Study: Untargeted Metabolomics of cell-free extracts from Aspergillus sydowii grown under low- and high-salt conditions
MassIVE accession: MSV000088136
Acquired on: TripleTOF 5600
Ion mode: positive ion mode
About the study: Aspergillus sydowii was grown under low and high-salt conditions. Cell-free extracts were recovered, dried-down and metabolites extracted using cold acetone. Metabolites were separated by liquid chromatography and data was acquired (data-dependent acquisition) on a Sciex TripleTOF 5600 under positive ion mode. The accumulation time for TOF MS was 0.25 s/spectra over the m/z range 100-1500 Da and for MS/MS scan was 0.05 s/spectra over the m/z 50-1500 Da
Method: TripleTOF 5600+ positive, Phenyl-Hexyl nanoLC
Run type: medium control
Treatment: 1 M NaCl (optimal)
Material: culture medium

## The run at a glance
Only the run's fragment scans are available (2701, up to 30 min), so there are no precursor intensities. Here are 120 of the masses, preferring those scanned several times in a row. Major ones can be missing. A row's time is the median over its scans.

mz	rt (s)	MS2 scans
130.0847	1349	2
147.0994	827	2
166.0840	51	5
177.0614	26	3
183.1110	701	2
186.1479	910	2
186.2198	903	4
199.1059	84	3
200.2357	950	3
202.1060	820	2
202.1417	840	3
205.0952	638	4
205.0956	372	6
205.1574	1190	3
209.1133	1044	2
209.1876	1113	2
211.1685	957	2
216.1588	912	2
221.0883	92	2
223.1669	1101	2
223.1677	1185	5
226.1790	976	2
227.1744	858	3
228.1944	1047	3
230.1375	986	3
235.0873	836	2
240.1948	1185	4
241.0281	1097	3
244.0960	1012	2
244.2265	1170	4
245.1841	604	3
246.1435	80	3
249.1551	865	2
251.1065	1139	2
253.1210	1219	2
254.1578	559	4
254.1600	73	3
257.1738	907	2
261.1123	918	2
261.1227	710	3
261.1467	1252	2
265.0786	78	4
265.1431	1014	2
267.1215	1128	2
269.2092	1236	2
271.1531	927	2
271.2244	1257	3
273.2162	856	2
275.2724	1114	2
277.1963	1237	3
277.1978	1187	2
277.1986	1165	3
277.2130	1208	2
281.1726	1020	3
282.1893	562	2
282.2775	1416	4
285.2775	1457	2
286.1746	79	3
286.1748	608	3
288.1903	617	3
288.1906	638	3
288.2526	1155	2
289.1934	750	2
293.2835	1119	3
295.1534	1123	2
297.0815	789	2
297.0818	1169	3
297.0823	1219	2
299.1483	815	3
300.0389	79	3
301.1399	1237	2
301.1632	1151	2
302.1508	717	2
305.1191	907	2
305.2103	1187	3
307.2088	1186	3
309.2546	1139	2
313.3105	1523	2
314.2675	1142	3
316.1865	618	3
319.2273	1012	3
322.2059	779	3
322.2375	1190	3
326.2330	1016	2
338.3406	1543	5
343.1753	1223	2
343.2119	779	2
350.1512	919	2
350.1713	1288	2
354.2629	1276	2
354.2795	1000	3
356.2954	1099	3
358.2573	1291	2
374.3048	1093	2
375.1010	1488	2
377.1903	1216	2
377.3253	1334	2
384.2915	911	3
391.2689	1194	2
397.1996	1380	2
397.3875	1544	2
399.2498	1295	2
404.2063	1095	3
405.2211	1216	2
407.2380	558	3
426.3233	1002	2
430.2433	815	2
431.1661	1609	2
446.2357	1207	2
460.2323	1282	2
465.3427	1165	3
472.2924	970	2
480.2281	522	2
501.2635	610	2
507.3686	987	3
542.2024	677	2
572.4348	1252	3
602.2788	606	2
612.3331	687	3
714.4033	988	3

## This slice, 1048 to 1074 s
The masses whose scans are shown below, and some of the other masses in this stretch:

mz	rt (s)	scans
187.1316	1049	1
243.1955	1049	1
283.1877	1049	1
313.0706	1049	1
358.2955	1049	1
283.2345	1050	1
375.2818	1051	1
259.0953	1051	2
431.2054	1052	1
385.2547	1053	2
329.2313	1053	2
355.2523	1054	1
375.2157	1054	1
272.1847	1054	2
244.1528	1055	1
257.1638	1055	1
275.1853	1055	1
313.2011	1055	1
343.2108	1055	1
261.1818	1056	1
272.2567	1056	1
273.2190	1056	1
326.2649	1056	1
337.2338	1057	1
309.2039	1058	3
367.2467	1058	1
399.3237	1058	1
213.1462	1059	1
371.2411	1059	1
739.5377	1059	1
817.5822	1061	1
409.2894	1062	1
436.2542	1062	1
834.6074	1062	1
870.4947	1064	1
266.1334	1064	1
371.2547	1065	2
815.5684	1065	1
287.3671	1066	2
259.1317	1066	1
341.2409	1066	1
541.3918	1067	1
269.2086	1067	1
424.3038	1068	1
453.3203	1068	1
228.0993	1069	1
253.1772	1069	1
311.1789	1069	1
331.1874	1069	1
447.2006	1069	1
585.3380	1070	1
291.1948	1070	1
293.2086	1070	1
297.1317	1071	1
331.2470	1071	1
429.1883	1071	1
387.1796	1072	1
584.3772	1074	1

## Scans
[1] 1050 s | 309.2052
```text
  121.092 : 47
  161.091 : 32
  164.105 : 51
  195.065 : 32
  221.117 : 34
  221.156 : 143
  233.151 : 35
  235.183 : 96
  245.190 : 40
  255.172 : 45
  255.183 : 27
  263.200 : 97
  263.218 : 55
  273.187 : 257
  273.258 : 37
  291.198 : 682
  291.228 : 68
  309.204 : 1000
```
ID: Likely formula C18H28O4 ([M+H]+, ion C18H29O4+). Estimated probability 0.72.
Peak formulas, by exact mass:
- 195.065 C10H11O4+ (C8H18 lost)
- 221.117 C13H17O3+ (C5H12O lost)
- 221.156 C14H21O2+ (C4H8O2 lost)
- 245.190 C17H25O+ (CH2O2 + H2O lost)
- 263.200 C17H27O2+ (CH2O2 lost)
- 273.187 C18H25O2+ (2 H2O lost)
- 291.198 C18H27O3+ (H2O lost)
- 309.204 C18H29O4+ (precursor)

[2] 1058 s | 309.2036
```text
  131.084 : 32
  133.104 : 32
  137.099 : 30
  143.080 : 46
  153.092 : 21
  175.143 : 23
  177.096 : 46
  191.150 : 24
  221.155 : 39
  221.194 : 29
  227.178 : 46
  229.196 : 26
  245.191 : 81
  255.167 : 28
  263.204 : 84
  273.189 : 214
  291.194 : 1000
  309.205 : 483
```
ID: Ion formula probably C18H29O4+. This scan alone may not settle the call. Estimated probability 0.67.
Peak formulas, by exact mass:
- 245.191 C17H25O+ (CH2O2 + H2O lost)
- 263.204 C17H27O2+ (CH2O2 lost)
- 273.189 C18H25O2+ (2 H2O lost)
- 291.194 C18H27O3+ (H2O lost)
- 309.205 C18H29O4+ (precursor)

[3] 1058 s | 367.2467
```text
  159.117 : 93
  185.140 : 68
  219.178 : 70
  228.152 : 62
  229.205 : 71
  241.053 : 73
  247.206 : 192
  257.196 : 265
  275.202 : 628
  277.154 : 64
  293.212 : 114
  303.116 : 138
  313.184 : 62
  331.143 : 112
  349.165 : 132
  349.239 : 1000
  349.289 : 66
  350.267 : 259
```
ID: Ion formula probably C21H35O5+. Estimated probability 0.59.
Peak formulas, by exact mass:
- 159.117 C12H15+
- 219.178 C15H23O+ (C6H12O4 lost)
- 247.206 C17H27O+ (C4H8O4 lost)
- 275.202 C18H27O2+ (C3H8O3 lost)
- 293.212 C18H29O3+ (C3H6O2 lost)
- 349.239 C21H33O4+ (H2O lost)

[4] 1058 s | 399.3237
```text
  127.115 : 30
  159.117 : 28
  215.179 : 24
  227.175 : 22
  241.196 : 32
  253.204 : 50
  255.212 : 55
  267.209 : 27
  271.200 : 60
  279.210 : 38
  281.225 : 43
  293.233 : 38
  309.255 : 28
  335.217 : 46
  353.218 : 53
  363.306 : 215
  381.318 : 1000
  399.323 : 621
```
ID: Ion formula probably C27H43O2+. Estimated probability 0.59.
Peak formulas, by exact mass:
- 255.212 C19H27+ (C8H16O2 lost)
- 281.225 C21H29+ (C6H14O2 lost)
- 363.306 C27H39+ (2 H2O lost)
- 381.318 C27H41O+ (H2O lost)
- 399.323 C27H43O2+ (precursor)

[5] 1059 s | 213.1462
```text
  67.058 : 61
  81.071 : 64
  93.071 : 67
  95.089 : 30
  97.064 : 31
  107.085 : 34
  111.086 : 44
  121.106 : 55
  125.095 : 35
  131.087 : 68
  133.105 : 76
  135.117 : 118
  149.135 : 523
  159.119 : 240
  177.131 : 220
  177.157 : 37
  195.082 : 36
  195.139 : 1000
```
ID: Likely formula C12H20O3 ([M+H]+, ion C12H21O3+). Estimated probability 0.77.
Peak formulas, by exact mass:
- 81.071 C6H9+ (C6H12O3 lost)
- 93.071 C7H9+ (C5H12O3 lost)
- 131.087 C10H11+
- 135.117 C10H15+ (C2H6O3 lost)
- 149.135 C11H17+ (CH2O2 + H2O lost)
- 159.119 C12H15+ (3 H2O lost)
- 195.139 C12H19O2+ (H2O lost)

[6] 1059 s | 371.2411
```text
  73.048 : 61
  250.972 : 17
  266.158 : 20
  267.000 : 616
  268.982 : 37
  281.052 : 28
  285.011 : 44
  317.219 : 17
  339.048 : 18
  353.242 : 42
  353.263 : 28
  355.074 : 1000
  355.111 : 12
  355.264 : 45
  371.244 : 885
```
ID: Reads as siloxane background ion. Estimated probability 0.95.

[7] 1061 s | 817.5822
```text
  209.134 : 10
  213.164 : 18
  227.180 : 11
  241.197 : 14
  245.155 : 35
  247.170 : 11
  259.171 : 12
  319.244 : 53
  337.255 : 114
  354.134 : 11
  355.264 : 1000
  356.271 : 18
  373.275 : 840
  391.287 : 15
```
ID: Ion formula C48H81O10+; adduct and structure open. Estimated probability 1.00. Likely class: Steroids and steroid derivatives.
Peak formulas, by exact mass:
- 319.244 C24H31+
- 337.255 C24H33O+
- 355.264 C24H35O2+
- 373.275 C24H37O3+

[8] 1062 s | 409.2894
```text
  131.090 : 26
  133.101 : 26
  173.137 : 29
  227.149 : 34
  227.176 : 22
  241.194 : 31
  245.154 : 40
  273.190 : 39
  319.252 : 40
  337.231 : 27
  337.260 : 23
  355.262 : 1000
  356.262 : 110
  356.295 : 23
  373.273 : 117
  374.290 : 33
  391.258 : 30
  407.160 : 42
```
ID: Likely formula C24H40O5 ([M+H]+, ion C24H41O5+). Estimated probability 0.78. Likely class: Steroids and steroid derivatives. This scan alone may not settle the call.
Peak formulas, by exact mass:
- 355.262 C24H35O2+ (3 H2O lost)
- 373.273 C24H37O3+ (2 H2O lost)
Possible structures for C24H40O5 [M+H]+ (probability):
- Muricholic acid, CC(CCC(=O)O)C1CCC2C3C(O)C(O)C4CC(O)CCC4(C)C3CCC12C (0.17)
- cholic acid, CC(CCC(=O)O)C1CCC2C3C(O)CC4CC(O)CCC4(C)C3CC(O)C12C (0.05)
- CC(CCC(=O)O)C1CC(O)C2C3CCC4CC(O)CCC4(C)C3C(O)CC12C (0.04)
- CC(CCC(=O)O)C1CCC2C3CCC4(O)CC(O)CCC4(C)C3CC(O)C12C (0.03)
- other (0.71)

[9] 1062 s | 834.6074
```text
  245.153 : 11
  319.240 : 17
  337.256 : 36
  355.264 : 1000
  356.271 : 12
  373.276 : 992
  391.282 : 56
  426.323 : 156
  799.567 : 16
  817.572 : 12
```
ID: Ion formula C48H84NO10+; adduct and structure open. Estimated probability 0.95.
Peak formulas, by exact mass:
- 355.264 C24H35O2+
- 373.276 C24H37O3+
- 391.282 C24H39O4+

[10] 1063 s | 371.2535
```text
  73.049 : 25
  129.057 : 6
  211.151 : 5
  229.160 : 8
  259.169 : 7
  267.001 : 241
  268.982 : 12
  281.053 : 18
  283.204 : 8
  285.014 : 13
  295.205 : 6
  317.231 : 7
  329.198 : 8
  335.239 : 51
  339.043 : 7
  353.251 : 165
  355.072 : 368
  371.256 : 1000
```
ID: Ion formula probably C24H35O3+.

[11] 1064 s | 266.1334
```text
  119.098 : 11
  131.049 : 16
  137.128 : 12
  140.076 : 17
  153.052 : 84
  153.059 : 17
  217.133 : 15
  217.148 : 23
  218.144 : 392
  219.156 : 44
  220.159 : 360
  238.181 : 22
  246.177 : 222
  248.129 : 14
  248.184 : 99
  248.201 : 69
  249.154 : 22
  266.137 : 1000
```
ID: Ion formula probably C12H21NNaO4+. Another ion of the same compound would help confirm this.

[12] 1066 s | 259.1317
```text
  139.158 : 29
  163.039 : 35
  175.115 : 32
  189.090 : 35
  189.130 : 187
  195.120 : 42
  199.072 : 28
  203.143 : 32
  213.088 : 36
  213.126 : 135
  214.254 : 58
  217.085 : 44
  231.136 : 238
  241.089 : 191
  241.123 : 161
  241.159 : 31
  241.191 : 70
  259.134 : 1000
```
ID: Ion formula probably C16H19O3+. Estimated probability 0.72.
Peak formulas, by exact mass:
- 163.039 C9H7O3+ (C7H12 lost)
- 189.090 C12H13O2+ (C4H6O lost)
- 189.130 C13H17O+ (C3H2O2 lost)
- 195.120 C15H15+ (CH2O2 + H2O lost)
- 203.143 C14H19O+ (C2O2 lost)
- 213.126 C15H17O+ (CH2O2 lost)
- 217.085 C13H13O3+ (C3H6 lost)
- 241.123 C16H17O2+ (H2O lost)
- 259.134 C16H19O3+ (precursor)

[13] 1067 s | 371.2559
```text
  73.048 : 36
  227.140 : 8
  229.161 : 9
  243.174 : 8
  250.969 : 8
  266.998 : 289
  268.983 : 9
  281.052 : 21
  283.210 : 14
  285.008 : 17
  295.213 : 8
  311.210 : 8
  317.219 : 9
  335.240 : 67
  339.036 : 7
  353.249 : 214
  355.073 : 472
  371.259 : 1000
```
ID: Ion formula probably C24H35O3+.

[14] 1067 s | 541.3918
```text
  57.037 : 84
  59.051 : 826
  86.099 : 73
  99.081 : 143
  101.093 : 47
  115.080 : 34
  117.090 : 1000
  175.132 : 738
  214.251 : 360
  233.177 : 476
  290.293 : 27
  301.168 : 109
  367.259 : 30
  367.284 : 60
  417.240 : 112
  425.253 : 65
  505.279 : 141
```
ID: Likely PPG (9), CC(O)COC(C)COC(C)COC(C)COC(C)COC(C)COC(C)COC(C)COC(C)CO (C27H56O10, [M+H]+). Estimated probability 0.89. Likely class: Organooxygen compounds.
Peak formulas, by exact mass:
- 59.051 C3H7O+
- 99.081 C6H11O+
- 175.132 C9H19O3+
- 233.177 C12H25O4+
Possible structures for C27H56O10 [M+H]+ (probability):
- PPG (9), CC(O)COC(C)COC(C)COC(C)COC(C)COC(C)COC(C)COC(C)COC(C)CO (0.89)
- other (0.11)

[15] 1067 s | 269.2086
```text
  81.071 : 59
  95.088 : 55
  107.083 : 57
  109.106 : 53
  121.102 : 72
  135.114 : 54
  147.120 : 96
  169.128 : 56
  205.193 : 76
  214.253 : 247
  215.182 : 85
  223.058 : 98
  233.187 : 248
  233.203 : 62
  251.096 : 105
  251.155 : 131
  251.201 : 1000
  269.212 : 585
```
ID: Ion formula probably C16H29O3+. Estimated probability 0.58.
Peak formulas, by exact mass:
- 81.071 C6H9+ (C10H20O3 lost)
- 95.088 C7H11+ (C9H18O3 lost)
- 121.102 C9H13+ (C7H16O3 lost)
- 215.182 C16H23+ (3 H2O lost)
- 251.201 C16H27O2+ (H2O lost)
- 269.212 C16H29O3+ (precursor)

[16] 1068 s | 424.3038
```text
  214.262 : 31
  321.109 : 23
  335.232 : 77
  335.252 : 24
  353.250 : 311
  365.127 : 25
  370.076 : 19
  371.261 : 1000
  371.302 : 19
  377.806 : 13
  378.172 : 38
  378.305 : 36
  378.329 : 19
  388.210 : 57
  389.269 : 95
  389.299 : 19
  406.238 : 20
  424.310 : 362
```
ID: Tentatively 3-Dehydrocholic acid, CC(CCC(=O)O)C1CCC2C3C(O)CC4CC(=O)CCC4(C)C3CC(O)C12C (C24H38O5, [M+NH4]+). Estimated probability 0.66. Likely class: Steroids and steroid derivatives.
Peak formulas, by exact mass:
- 353.250 C24H33O2+
- 371.261 C24H35O3+ (2 H2O + NH3 lost)
- 389.269 C24H37O4+ (H2O + NH3 lost)
- 424.310 C24H42NO5+ (precursor)
Possible structures for C24H38O5 [M+NH4]+ (probability):
- 3-Dehydrocholic acid, CC(CCC(=O)O)C1CCC2C3C(O)CC4CC(=O)CCC4(C)C3CC(O)C12C (0.66)
- other (0.34)

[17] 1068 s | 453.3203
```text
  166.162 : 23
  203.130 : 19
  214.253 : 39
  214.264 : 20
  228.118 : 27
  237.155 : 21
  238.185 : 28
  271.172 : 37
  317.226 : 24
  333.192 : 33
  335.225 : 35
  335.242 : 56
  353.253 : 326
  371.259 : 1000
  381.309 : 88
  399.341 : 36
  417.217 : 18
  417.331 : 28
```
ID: Ion formula probably C26H45O6+. Estimated probability 0.59.
Peak formulas, by exact mass:
- 353.253 C24H33O2+
- 371.259 C24H35O3+

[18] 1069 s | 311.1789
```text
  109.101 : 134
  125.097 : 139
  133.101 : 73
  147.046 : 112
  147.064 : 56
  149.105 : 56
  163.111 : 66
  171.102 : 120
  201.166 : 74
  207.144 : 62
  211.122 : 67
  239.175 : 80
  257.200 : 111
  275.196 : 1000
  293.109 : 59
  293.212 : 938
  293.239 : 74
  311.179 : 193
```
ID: Ion formula probably C18H28ClO2+. This scan alone may not settle the call. Much of the strong signal is not assigned to this ion.

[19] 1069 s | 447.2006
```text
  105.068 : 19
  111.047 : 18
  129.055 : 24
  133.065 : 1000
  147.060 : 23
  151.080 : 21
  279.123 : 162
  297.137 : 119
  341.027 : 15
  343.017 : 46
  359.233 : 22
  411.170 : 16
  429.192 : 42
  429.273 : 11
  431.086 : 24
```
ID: Ion formula C24H31O8+; adduct and structure open. Estimated probability 0.91. Likely class: Benzene and substituted derivatives.
Peak formulas, by exact mass:
- 133.065 C9H9O+
- 279.123 C15H19O5+ (C9H12O3 lost)
- 297.137 C15H21O6+ (C9H10O2 lost)
- 429.192 C24H29O7+ (H2O lost)

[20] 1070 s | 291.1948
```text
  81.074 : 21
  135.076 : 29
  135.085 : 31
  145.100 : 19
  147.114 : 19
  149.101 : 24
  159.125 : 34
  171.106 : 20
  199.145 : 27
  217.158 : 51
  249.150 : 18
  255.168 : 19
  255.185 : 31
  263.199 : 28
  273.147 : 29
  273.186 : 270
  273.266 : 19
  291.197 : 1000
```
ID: Ion formula probably C18H27O3+. Estimated probability 0.86.
Peak formulas, by exact mass:
- 217.158 C15H21O+ (C3H6O2 lost)
- 249.150 C15H21O3+ (C3H6 lost)
- 273.186 C18H25O2+ (H2O lost)
- 291.197 C18H27O3+ (precursor)
Possible structures for C18H26O3 [M+H]+ (probability):
- oxabolone, CC12CCC3C4CCC(=O)C(O)=C4CCC3C1CCC2O (0.07)
- CC(C=CC1=C(C)CC(O)CC1(C)C)=CC=CC(=O)CO (0.03)
- other (0.90)

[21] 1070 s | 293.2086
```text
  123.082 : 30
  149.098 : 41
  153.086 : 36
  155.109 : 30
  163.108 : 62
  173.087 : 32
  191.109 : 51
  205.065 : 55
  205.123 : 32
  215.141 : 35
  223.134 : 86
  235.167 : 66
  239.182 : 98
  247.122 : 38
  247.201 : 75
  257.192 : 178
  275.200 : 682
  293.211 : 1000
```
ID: Ion formula C18H29O3+; adduct and structure open. Estimated probability 0.93.
Peak formulas, by exact mass:
- 123.082 C8H11O+ (C10H18O2 lost)
- 149.098 C10H13O+ (C8H16O2 lost)
- 191.109 C12H15O2+ (C6H14O lost)
- 205.123 C13H17O2+ (C5H12O lost)
- 223.134 C13H19O3+ (C5H10 lost)
- 239.182 C18H23+ (3 H2O lost)
- 257.192 C18H25O+ (2 H2O lost)
- 275.200 C18H27O2+ (H2O lost)
- 293.211 C18H29O3+ (precursor)

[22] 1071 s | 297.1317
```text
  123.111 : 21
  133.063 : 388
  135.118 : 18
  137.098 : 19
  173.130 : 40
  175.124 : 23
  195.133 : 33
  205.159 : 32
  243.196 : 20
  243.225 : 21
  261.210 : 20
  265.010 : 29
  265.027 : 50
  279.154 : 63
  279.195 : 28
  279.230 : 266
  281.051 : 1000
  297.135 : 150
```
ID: Reads as siloxane background ion. Estimated probability 0.95.

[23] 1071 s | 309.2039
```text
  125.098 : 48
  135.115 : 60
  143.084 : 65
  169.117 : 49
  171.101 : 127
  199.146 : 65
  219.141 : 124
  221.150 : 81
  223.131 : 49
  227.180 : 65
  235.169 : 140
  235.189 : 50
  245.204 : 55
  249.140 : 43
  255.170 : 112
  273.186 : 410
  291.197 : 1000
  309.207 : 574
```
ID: Ion formula probably C18H29O4+. This scan alone may not settle the call. Estimated probability 0.83.
Peak formulas, by exact mass:
- 125.098 C8H13O+ (C10H16O3 lost)
- 171.101 C9H15O3+ (C9H14O lost)
- 219.141 C14H19O2+ (C4H10O2 lost)
- 227.180 C17H23+
- 235.169 C15H23O2+ (C3H6O2 lost)
- 273.186 C18H25O2+ (2 H2O lost)
- 291.197 C18H27O3+ (H2O lost)
- 309.207 C18H29O4+ (precursor)

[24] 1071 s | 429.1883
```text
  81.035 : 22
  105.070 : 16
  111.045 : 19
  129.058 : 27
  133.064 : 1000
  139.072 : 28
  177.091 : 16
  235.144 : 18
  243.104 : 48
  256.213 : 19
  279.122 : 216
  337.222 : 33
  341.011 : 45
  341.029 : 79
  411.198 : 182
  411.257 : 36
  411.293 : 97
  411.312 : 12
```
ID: Ion formula probably C24H29O7+. Another ion of the same compound would help confirm this. Estimated probability 0.53.
Peak formulas, by exact mass:
- 133.064 C9H9O+
- 243.104 C15H15O3+ (C9H14O4 lost)
- 279.122 C15H19O5+ (C9H10O2 lost)

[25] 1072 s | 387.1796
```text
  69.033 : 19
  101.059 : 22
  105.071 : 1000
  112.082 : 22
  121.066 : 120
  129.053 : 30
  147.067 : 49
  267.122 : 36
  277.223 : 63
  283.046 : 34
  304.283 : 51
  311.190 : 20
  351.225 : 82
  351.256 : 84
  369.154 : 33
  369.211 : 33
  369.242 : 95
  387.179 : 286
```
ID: Likely Cc1ccc(C2OC3COC(c4ccc(C)cc4)OC3C(C(O)CO)O2)cc1 (C22H26O6, [M+H]+). Estimated probability 0.71.
Peak formulas, by exact mass:
- 105.071 C8H9+
- 121.066 C8H9O+
- 147.067 C6H11O4+
- 387.179 C22H27O6+ (precursor)
Possible structures for C22H26O6 [M+H]+ (probability):
- Cc1ccc(C2OC3COC(c4ccc(C)cc4)OC3C(C(O)CO)O2)cc1 (0.71)
- other (0.29)

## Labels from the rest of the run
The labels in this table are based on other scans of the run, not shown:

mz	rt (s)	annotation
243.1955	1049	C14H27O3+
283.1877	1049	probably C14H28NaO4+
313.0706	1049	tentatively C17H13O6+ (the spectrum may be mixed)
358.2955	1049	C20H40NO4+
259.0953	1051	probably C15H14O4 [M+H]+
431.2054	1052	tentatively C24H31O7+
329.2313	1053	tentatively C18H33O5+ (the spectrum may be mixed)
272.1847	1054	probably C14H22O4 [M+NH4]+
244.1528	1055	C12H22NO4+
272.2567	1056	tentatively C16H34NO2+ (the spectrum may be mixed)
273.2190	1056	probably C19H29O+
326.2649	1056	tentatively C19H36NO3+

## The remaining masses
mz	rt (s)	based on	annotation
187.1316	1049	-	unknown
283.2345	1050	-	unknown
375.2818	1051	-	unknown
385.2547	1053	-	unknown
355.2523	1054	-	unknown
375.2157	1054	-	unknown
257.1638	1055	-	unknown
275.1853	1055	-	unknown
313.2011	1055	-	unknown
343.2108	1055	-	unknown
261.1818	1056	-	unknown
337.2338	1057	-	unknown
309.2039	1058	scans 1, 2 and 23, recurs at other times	probably C18H28O4 [M+H]+ (perhaps background, or a peak's tail)
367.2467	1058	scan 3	tentatively C21H35O5+
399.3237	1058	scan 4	tentatively C27H43O2+
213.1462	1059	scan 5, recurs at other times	probably C12H20O3 [M+H]+ (perhaps background, or a peak's tail)
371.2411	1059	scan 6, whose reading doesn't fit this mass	unknown
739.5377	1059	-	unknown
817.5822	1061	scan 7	C48H81O10+
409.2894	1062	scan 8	probably C24H40O5 [M+H]+
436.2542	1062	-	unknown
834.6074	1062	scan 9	C48H84NO10+
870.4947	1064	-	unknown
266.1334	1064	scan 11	tentatively C12H21NNaO4+
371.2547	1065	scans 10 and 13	tentatively C24H35O3+
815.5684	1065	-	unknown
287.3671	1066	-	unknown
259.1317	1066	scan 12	tentatively C16H19O3+
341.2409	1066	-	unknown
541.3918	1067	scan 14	likely PPG (9), C27H56O10 [M+H]+, usually a lab contaminant
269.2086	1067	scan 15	tentatively C16H29O3+
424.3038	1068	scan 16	tentatively 3-Dehydrocholic acid, C24H38O5 [M+NH4]+
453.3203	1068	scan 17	tentatively C26H45O6+
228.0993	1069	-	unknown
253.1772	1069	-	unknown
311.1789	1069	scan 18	tentatively C18H28ClO2+ (the spectrum may be mixed)
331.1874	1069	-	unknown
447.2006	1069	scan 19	C24H31O8+
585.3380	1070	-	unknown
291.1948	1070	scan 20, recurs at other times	tentatively C18H27O3+ (perhaps background, or a peak's tail)
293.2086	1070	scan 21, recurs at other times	C18H29O3+ (perhaps background, or a peak's tail)
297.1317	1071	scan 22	probably a siloxane background ion
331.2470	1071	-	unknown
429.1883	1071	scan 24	tentatively C24H29O7+
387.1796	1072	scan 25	likely Cc1ccc(C2OC3COC(c4ccc(C)cc4)OC3C(C(O)CO)O2)cc1, C22H26O6 [M+H]+
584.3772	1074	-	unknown